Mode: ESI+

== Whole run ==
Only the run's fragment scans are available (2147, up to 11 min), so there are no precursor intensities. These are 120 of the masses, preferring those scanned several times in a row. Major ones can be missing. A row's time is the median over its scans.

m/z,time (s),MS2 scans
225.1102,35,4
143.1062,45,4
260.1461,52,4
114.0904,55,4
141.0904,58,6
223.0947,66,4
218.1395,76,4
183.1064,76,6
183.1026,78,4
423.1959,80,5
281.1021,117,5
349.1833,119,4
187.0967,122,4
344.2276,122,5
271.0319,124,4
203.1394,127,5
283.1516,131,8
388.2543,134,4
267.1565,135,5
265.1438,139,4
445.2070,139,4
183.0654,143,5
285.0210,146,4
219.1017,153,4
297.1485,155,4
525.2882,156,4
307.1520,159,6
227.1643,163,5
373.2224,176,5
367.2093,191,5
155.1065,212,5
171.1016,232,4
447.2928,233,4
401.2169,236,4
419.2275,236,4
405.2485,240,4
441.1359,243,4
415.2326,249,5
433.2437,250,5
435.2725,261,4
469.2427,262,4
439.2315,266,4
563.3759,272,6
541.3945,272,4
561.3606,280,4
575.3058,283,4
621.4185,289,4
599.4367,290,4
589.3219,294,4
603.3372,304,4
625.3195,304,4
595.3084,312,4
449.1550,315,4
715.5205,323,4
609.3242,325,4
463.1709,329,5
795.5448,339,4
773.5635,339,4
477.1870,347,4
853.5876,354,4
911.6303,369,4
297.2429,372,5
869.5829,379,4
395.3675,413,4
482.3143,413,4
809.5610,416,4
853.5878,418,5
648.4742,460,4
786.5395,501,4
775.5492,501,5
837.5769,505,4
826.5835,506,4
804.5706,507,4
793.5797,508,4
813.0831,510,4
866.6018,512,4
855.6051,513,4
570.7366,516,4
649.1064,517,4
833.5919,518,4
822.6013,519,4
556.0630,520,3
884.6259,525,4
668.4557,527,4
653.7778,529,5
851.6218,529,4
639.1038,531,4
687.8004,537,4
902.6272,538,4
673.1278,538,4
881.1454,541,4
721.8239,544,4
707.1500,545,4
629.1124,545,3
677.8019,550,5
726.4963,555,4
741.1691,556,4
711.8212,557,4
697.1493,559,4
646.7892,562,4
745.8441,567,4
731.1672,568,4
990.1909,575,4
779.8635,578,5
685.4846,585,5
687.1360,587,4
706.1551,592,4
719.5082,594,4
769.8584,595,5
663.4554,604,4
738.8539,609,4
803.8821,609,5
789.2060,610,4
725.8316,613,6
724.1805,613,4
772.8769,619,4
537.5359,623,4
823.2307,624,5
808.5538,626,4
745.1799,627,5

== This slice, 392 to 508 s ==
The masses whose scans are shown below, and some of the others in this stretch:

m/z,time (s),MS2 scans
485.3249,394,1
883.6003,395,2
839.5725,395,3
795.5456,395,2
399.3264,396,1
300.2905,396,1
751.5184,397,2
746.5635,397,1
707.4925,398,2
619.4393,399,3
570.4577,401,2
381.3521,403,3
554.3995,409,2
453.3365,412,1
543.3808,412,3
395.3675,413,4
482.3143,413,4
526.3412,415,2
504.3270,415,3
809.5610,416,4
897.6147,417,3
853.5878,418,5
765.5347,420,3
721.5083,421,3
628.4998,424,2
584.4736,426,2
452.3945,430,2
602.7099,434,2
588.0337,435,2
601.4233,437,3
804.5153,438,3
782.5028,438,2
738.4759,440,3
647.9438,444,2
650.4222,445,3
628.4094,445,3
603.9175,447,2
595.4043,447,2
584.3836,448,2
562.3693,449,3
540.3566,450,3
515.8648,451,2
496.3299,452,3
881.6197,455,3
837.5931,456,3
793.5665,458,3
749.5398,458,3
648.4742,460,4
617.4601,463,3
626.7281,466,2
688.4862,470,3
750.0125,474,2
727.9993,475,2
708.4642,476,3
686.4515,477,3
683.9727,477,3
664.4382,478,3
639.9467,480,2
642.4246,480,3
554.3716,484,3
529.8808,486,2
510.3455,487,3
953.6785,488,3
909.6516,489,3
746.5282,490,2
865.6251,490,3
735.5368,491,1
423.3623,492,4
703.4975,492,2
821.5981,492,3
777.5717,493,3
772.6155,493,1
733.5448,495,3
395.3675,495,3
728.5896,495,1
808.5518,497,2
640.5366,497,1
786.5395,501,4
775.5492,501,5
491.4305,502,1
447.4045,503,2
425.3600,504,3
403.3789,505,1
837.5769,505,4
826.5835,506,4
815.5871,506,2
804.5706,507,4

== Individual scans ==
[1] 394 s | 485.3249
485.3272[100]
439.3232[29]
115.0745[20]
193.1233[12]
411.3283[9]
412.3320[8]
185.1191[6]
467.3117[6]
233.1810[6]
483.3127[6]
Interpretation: Best ion formula, uncertain: C30H45O5+.

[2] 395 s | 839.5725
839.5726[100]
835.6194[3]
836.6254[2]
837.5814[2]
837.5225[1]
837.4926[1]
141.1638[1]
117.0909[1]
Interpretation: Best ion formula, uncertain: C41H84NaO15+. Another ion of the same compound would help confirm this.

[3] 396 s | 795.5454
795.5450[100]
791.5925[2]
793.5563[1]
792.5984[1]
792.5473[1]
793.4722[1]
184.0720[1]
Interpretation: Best ion formula, uncertain: C39H80NaO14+. Another ion of the same compound would help confirm this.

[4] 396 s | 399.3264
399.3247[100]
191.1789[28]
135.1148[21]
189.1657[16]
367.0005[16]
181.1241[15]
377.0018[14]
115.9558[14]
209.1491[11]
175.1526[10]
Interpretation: Best ion formula, uncertain: C27H43O2+.

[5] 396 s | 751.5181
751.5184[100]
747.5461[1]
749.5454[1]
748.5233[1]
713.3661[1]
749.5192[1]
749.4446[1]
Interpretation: Best ion formula, uncertain: C37H76NaO13+. Another ion of the same compound would help confirm this.

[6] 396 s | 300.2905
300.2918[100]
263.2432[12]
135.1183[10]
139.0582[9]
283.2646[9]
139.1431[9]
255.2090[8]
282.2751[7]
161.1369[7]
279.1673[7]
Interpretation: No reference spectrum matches. Formula: undetermined. Mass differences fit NH3 to 283.2646.

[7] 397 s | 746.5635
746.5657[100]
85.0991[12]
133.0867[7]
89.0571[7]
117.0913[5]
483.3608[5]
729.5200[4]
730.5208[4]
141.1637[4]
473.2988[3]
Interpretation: Best ion formula, uncertain: C37H80NO13+.

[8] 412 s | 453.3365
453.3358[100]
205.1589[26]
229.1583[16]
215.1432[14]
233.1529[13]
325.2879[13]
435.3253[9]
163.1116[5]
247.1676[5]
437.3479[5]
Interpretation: The ion is C30H45O3+. Confidence 0.99.

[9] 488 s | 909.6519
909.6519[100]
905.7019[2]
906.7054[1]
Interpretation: Best ion formula, uncertain: C46H94NaO15+. Another ion of the same compound would help confirm this.

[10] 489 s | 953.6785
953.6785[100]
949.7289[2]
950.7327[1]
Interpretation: Best ion formula, uncertain: C48H98NaO16+. Another ion of the same compound would help confirm this.

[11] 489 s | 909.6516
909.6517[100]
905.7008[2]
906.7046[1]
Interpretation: Best ion formula, uncertain: C46H94NaO15+. Another ion of the same compound would help confirm this.

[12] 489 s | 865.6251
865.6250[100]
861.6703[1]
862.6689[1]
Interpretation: Best ion formula, uncertain: C44H90NaO14+. Another ion of the same compound would help confirm this.

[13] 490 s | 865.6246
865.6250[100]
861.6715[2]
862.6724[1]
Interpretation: Best ion formula, uncertain: C44H90NaO14+. Another ion of the same compound would help confirm this.

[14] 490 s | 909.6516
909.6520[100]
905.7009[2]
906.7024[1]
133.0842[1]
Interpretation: Best ion formula, uncertain: C46H94NaO15+. Another ion of the same compound would help confirm this.

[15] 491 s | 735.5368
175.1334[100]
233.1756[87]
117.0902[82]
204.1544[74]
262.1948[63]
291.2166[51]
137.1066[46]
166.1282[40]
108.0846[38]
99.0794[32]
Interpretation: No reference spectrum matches. Formula: undetermined. By mass alone: 137.1066 C8H13N2+.

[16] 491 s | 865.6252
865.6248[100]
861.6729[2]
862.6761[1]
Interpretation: Best ion formula, uncertain: C44H90NaO14+. Another ion of the same compound would help confirm this.

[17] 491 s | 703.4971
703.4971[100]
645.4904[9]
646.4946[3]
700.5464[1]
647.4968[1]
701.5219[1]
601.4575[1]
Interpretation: Tentatively CCCCCCCCCCCCCCCCCCOCCOCCOCCOCCOCCOCCOCCOCCOCC(=O)O or a related isomer (C36H72O11, [M+Na]+). Confidence 0.50.

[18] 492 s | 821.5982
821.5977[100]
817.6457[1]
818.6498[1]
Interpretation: Best ion formula, uncertain: C42H86NaO13+. Another ion of the same compound would help confirm this.

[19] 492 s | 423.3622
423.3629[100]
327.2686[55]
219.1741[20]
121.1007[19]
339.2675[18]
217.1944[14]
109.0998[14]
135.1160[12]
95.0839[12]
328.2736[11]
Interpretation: C30H47O+; most likely C30H46O as [M+H]+. No structure assigned. Confidence 0.85.

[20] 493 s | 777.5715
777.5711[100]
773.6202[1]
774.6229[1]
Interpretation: Best ion formula, uncertain: C40H82NaO12+. Another ion of the same compound would help confirm this.

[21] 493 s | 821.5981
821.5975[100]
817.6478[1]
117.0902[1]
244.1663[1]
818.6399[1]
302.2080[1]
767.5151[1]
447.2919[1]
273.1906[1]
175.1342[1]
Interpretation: Best ion formula, uncertain: C42H86NaO13+. Another ion of the same compound would help confirm this.

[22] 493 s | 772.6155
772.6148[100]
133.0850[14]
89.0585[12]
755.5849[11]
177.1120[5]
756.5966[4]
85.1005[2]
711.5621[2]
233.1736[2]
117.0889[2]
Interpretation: C40H86NO12+; most likely C40H82O12 as [M+NH4]+. No structure assigned. Confidence 0.91. Class: Organooxygen compounds. This scan alone may not settle the call.
Candidates for C40H82O12 [M+NH4]+, with the chance of each:
CCCCCCCCCCCCCCCCCCOCCOCCOCCOCCOCCOCCOCCOCCOCCOCCOCCO 0.40
none of these 0.60

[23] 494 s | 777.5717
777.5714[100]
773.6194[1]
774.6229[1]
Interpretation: Comes out with scan 22, and together they fit one molecule, C40H82O12, as [M+NH4]+ there and [M+Na]+ here. That would make the ion C40H82NaO12+.

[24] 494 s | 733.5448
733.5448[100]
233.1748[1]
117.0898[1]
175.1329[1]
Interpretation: Tentatively CCCCCCCCCCCCCCCCCCOCCOCCOCCOCCOCCOCCOCCOCCOCCOCCO or a related isomer (C38H78O11, [M+Na]+). Confidence 0.51. Class: Organooxygen compounds. Another ion of the same compound would help confirm this.

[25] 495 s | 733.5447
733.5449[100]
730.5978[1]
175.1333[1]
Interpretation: The ion is C38H78NaO11+. Another ion of the same compound would help confirm this.

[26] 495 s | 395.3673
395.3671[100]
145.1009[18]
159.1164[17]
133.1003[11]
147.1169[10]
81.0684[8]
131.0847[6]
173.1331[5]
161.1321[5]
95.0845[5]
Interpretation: Best ion formula, uncertain: C29H47+. Confidence 0.88. Class: Steroids and steroid derivatives.
Candidates, with the chance of each:
Ikshusterol, CCC(CCC(C)C1CCC2C3C(O)C=C4CC(O)CCC4(C)C3CCC12C)C(C)C as [M+H-2H2O]+ 0.19
Stigmast-4-ene-3,6-diol, CCC(CCC(C)C1CCC2C3CC(O)C4=CC(O)CCC4(C)C3CCC12C)C(C)C as [M+H-2H2O]+ 0.04
CCC(CCC(C)C1CCC2C3C=CC4=CC=CCC4(C)C3CCC12C)C(C)C as [M+H]+ 0.04
none of these 0.73

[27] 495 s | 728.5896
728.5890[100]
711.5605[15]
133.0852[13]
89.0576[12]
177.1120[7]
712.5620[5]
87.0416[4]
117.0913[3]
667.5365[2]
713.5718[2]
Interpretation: Elutes with scan 24, and together they fit one molecule, C38H78O11, as [M+Na]+ there and [M+NH4]+ here. Tentatively CCCCCCCCCCCCCCCCCCOCCOCCOCCOCCOCCOCCOCCOCCOCCOCCO or a related isomer (C38H78O11, [M+NH4]+). Confidence 0.51. Class: Organooxygen compounds.
Candidates for C38H78O11 [M+NH4]+, with the chance of each:
CCCCCCCCCCCCCCCCCCOCCOCCOCCOCCOCCOCCOCCOCCOCCOCCO 0.38
none of these 0.62

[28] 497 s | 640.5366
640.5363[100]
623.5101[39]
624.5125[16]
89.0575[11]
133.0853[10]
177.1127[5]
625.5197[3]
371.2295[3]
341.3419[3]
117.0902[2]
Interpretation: C34H74NO9+; most likely C34H70O9 as [M+NH4]+. No structure assigned. Confidence 0.96. Class: Organooxygen compounds.
Candidates for C34H70O9 [M+NH4]+, with the chance of each:
CCCCCCCCCCCCCCCCCCOCCOCCOCCOCCOCCOCCOCCOCCO 0.43
none of these 0.57

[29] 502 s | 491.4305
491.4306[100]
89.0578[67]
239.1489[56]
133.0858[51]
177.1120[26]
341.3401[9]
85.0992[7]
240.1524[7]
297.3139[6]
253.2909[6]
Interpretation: C28H59O6+; most likely C28H58O6 as [M+H]+. No structure assigned. Confidence 0.98. Class: Organooxygen compounds.
Candidates for C28H58O6 [M+H]+, with the chance of each:
2-[2-[2-[2-(2-octadecoxyethoxy)ethoxy]ethoxy]ethoxy]ethanol, CCCCCCCCCCCCCCCCCCOCCOCCOCCOCCOCCO 0.46
none of these 0.54

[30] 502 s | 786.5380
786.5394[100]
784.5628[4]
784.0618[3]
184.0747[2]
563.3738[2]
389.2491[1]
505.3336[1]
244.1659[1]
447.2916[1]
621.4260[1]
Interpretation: Best ion formula, uncertain: C44H78NNaO7P+. Another ion of the same compound would help confirm this.

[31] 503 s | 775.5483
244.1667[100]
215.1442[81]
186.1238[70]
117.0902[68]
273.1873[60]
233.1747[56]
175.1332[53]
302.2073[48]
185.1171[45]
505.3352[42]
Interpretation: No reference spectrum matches. Formula: undetermined.

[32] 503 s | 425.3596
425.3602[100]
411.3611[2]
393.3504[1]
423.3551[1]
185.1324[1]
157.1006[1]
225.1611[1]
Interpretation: The ion is C24H50NaO4+. Another ion of the same compound would help confirm this.

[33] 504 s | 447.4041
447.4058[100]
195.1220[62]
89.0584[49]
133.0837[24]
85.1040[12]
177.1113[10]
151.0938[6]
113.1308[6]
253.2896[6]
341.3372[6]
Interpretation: C26H55O5+; most likely C26H54O5 as [M+H]+. No structure assigned.

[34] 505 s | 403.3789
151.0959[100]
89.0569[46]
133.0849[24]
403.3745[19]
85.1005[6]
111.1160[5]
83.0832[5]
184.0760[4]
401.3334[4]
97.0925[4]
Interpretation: C24H51O4+; most likely C24H50O4 as [M+H]+. No structure assigned. This scan alone may not settle the call. Confidence 0.86.
Candidates for C24H50O4 [M+H]+, with the chance of each:
2-[2-(2-octadecoxyethoxy)ethoxy]ethanol, CCCCCCCCCCCCCCCCCCOCCOCCOCCO 0.35
none of these 0.65

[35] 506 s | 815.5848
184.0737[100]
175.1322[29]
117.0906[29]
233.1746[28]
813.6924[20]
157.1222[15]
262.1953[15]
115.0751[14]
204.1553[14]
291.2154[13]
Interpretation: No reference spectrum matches. Formula: undetermined. By mass alone: 157.1222 C9H17O2+, 115.0751 C6H11O2+.

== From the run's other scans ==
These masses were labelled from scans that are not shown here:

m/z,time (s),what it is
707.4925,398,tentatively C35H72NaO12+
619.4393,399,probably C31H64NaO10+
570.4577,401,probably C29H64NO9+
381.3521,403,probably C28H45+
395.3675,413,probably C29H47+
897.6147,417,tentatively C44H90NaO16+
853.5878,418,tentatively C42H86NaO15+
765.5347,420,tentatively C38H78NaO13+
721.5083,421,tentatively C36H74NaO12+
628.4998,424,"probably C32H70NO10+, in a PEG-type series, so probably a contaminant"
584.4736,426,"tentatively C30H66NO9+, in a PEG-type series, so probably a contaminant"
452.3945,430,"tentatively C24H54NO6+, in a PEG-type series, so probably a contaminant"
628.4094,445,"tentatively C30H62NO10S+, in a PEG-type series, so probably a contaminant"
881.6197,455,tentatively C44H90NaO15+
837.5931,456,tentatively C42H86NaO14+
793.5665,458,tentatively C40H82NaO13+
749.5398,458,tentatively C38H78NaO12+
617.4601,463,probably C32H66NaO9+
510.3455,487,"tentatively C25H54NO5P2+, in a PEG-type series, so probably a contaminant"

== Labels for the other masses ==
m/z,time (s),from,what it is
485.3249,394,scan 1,tentatively C30H45O5+
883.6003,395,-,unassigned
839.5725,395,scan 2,tentatively C41H84NaO15+
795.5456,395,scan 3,tentatively C39H80NaO14+
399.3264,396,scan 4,tentatively C27H43O2+
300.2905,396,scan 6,unassigned
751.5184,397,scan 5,tentatively C37H76NaO13+
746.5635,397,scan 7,tentatively C37H80NO13+
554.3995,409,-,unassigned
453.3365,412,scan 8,C30H45O3+
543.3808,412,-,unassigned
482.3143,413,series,"likely a PEG-type polymer or detergent, in a series with steps of C2H4O"
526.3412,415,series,"likely a PEG-type polymer or detergent, in a series with steps of C2H4O"
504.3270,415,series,"likely a PEG-type polymer or detergent, in a series with steps of C2H4O"
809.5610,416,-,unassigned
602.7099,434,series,"likely a PEG-type polymer or detergent, in a series with steps of C2H4O"
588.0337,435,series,"likely a PEG-type polymer or detergent, in a series with steps of C2H4O"
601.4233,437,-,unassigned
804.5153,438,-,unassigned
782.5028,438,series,"likely a PEG-type polymer or detergent, in a series with steps of C2H4O"
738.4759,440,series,"likely a PEG-type polymer or detergent, in a series with steps of C2H4O"
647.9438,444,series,"likely a PEG-type polymer or detergent, in a series with steps of C2H4O"
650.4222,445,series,"likely a PEG-type polymer or detergent, in a series with steps of C2H4O"
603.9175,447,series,"likely a PEG-type polymer or detergent, in a series with steps of C2H4O"
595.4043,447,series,"likely a PEG-type polymer or detergent, in a series with steps of C2H4O"
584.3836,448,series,"likely a PEG-type polymer or detergent, in a series with steps of C2H4O"
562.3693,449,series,"likely a PEG-type polymer or detergent, in a series with steps of C2H4O"
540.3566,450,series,"likely a PEG-type polymer or detergent, in a series with steps of C2H4O"
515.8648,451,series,"likely a PEG-type polymer or detergent, in a series with steps of C2H4O"
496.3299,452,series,"likely a PEG-type polymer or detergent, in a series with steps of C2H4O"
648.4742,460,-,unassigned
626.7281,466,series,"likely a PEG-type polymer or detergent, in a series with steps of C2H4O"
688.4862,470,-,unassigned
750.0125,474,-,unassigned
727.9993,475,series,"likely a PEG-type polymer or detergent, in a series with steps of C2H4O"
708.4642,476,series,"likely a PEG-type polymer or detergent, in a series with steps of C2H4O"
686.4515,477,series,"likely a PEG-type polymer or detergent, in a series with steps of C2H4O"
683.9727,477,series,"likely a PEG-type polymer or detergent, in a series with steps of C2H4O"
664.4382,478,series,"likely a PEG-type polymer or detergent, in a series with steps of C2H4O"
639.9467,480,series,"likely a PEG-type polymer or detergent, in a series with steps of C2H4O"
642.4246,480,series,"likely a PEG-type polymer or detergent, in a series with steps of C2H4O"
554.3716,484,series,"likely a PEG-type polymer or detergent, in a series with steps of C2H4O"
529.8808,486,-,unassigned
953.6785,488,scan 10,"tentatively C48H98NaO16+, in a PEG-type series, so probably a contaminant"
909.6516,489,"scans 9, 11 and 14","tentatively C46H94NaO15+, in a PEG-type series, so probably a contaminant"
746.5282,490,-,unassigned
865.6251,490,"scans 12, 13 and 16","tentatively C44H90NaO14+, in a PEG-type series, so probably a contaminant"
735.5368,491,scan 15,unassigned
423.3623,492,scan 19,probably C30H46O [M+H]+
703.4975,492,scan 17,"tentatively CCCCCCCCCCCCCCCCCCOCCOCCOCCOCCOCCOCCOCCOCCOCC(=O)O or an isomer, C36H72O11 [M+Na]+, usually a lab contaminant"
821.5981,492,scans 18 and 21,"tentatively C42H86NaO13+, in a PEG-type series, so probably a contaminant"
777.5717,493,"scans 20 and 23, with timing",probably [M+Na]+ of the molecule that gives 772.6155 (C40H82O12)
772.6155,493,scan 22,probably C40H82O12 [M+NH4]+
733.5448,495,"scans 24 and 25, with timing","probably [M+Na]+ of the molecule that gives 728.5896 (C38H78O11), usually a lab contaminant"
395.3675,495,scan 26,tentatively C29H47+
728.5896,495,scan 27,"tentatively CCCCCCCCCCCCCCCCCCOCCOCCOCCOCCOCCOCCOCCOCCOCCOCCO or an isomer, C38H78O11 [M+NH4]+, usually a lab contaminant"
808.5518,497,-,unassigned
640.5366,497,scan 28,probably C34H70O9 [M+NH4]+
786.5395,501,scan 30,tentatively C44H78NNaO7P+
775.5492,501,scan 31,unassigned
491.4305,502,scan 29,"probably C28H58O6 [M+H]+, in a PEG-type series, so probably a contaminant"
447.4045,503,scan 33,"probably C26H54O5 [M+H]+, in a PEG-type series, so probably a contaminant"
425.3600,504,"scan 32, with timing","probably [M+Na]+ of the molecule that gives 403.3789 (C24H50O4), in a PEG-type series, so probably a contaminant"
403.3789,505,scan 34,"probably C24H50O4 [M+H]+, in a PEG-type series, so probably a contaminant"
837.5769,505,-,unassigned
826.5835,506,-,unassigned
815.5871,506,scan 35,unassigned
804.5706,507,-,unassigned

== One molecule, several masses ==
- At 493 s, 2 masses probably come from one molecule, C40H82O12: 772.6155 [M+NH4]+ and 777.5717 [M+Na]+.
- At 495 s, 2 masses probably come from one molecule, tentatively CCCCCCCCCCCCCCCCCCOCCOCCOCCOCCOCCOCCOCCOCCOCCOCCO or an isomer (C38H78O11), usually a lab contaminant: 728.5896 [M+NH4]+ and 733.5448 [M+Na]+.
- At 505 s, 2 masses probably come from one molecule, C24H50O4, in a PEG-type series, so probably a contaminant: 403.3789 [M+H]+ and 425.3600 [M+Na]+.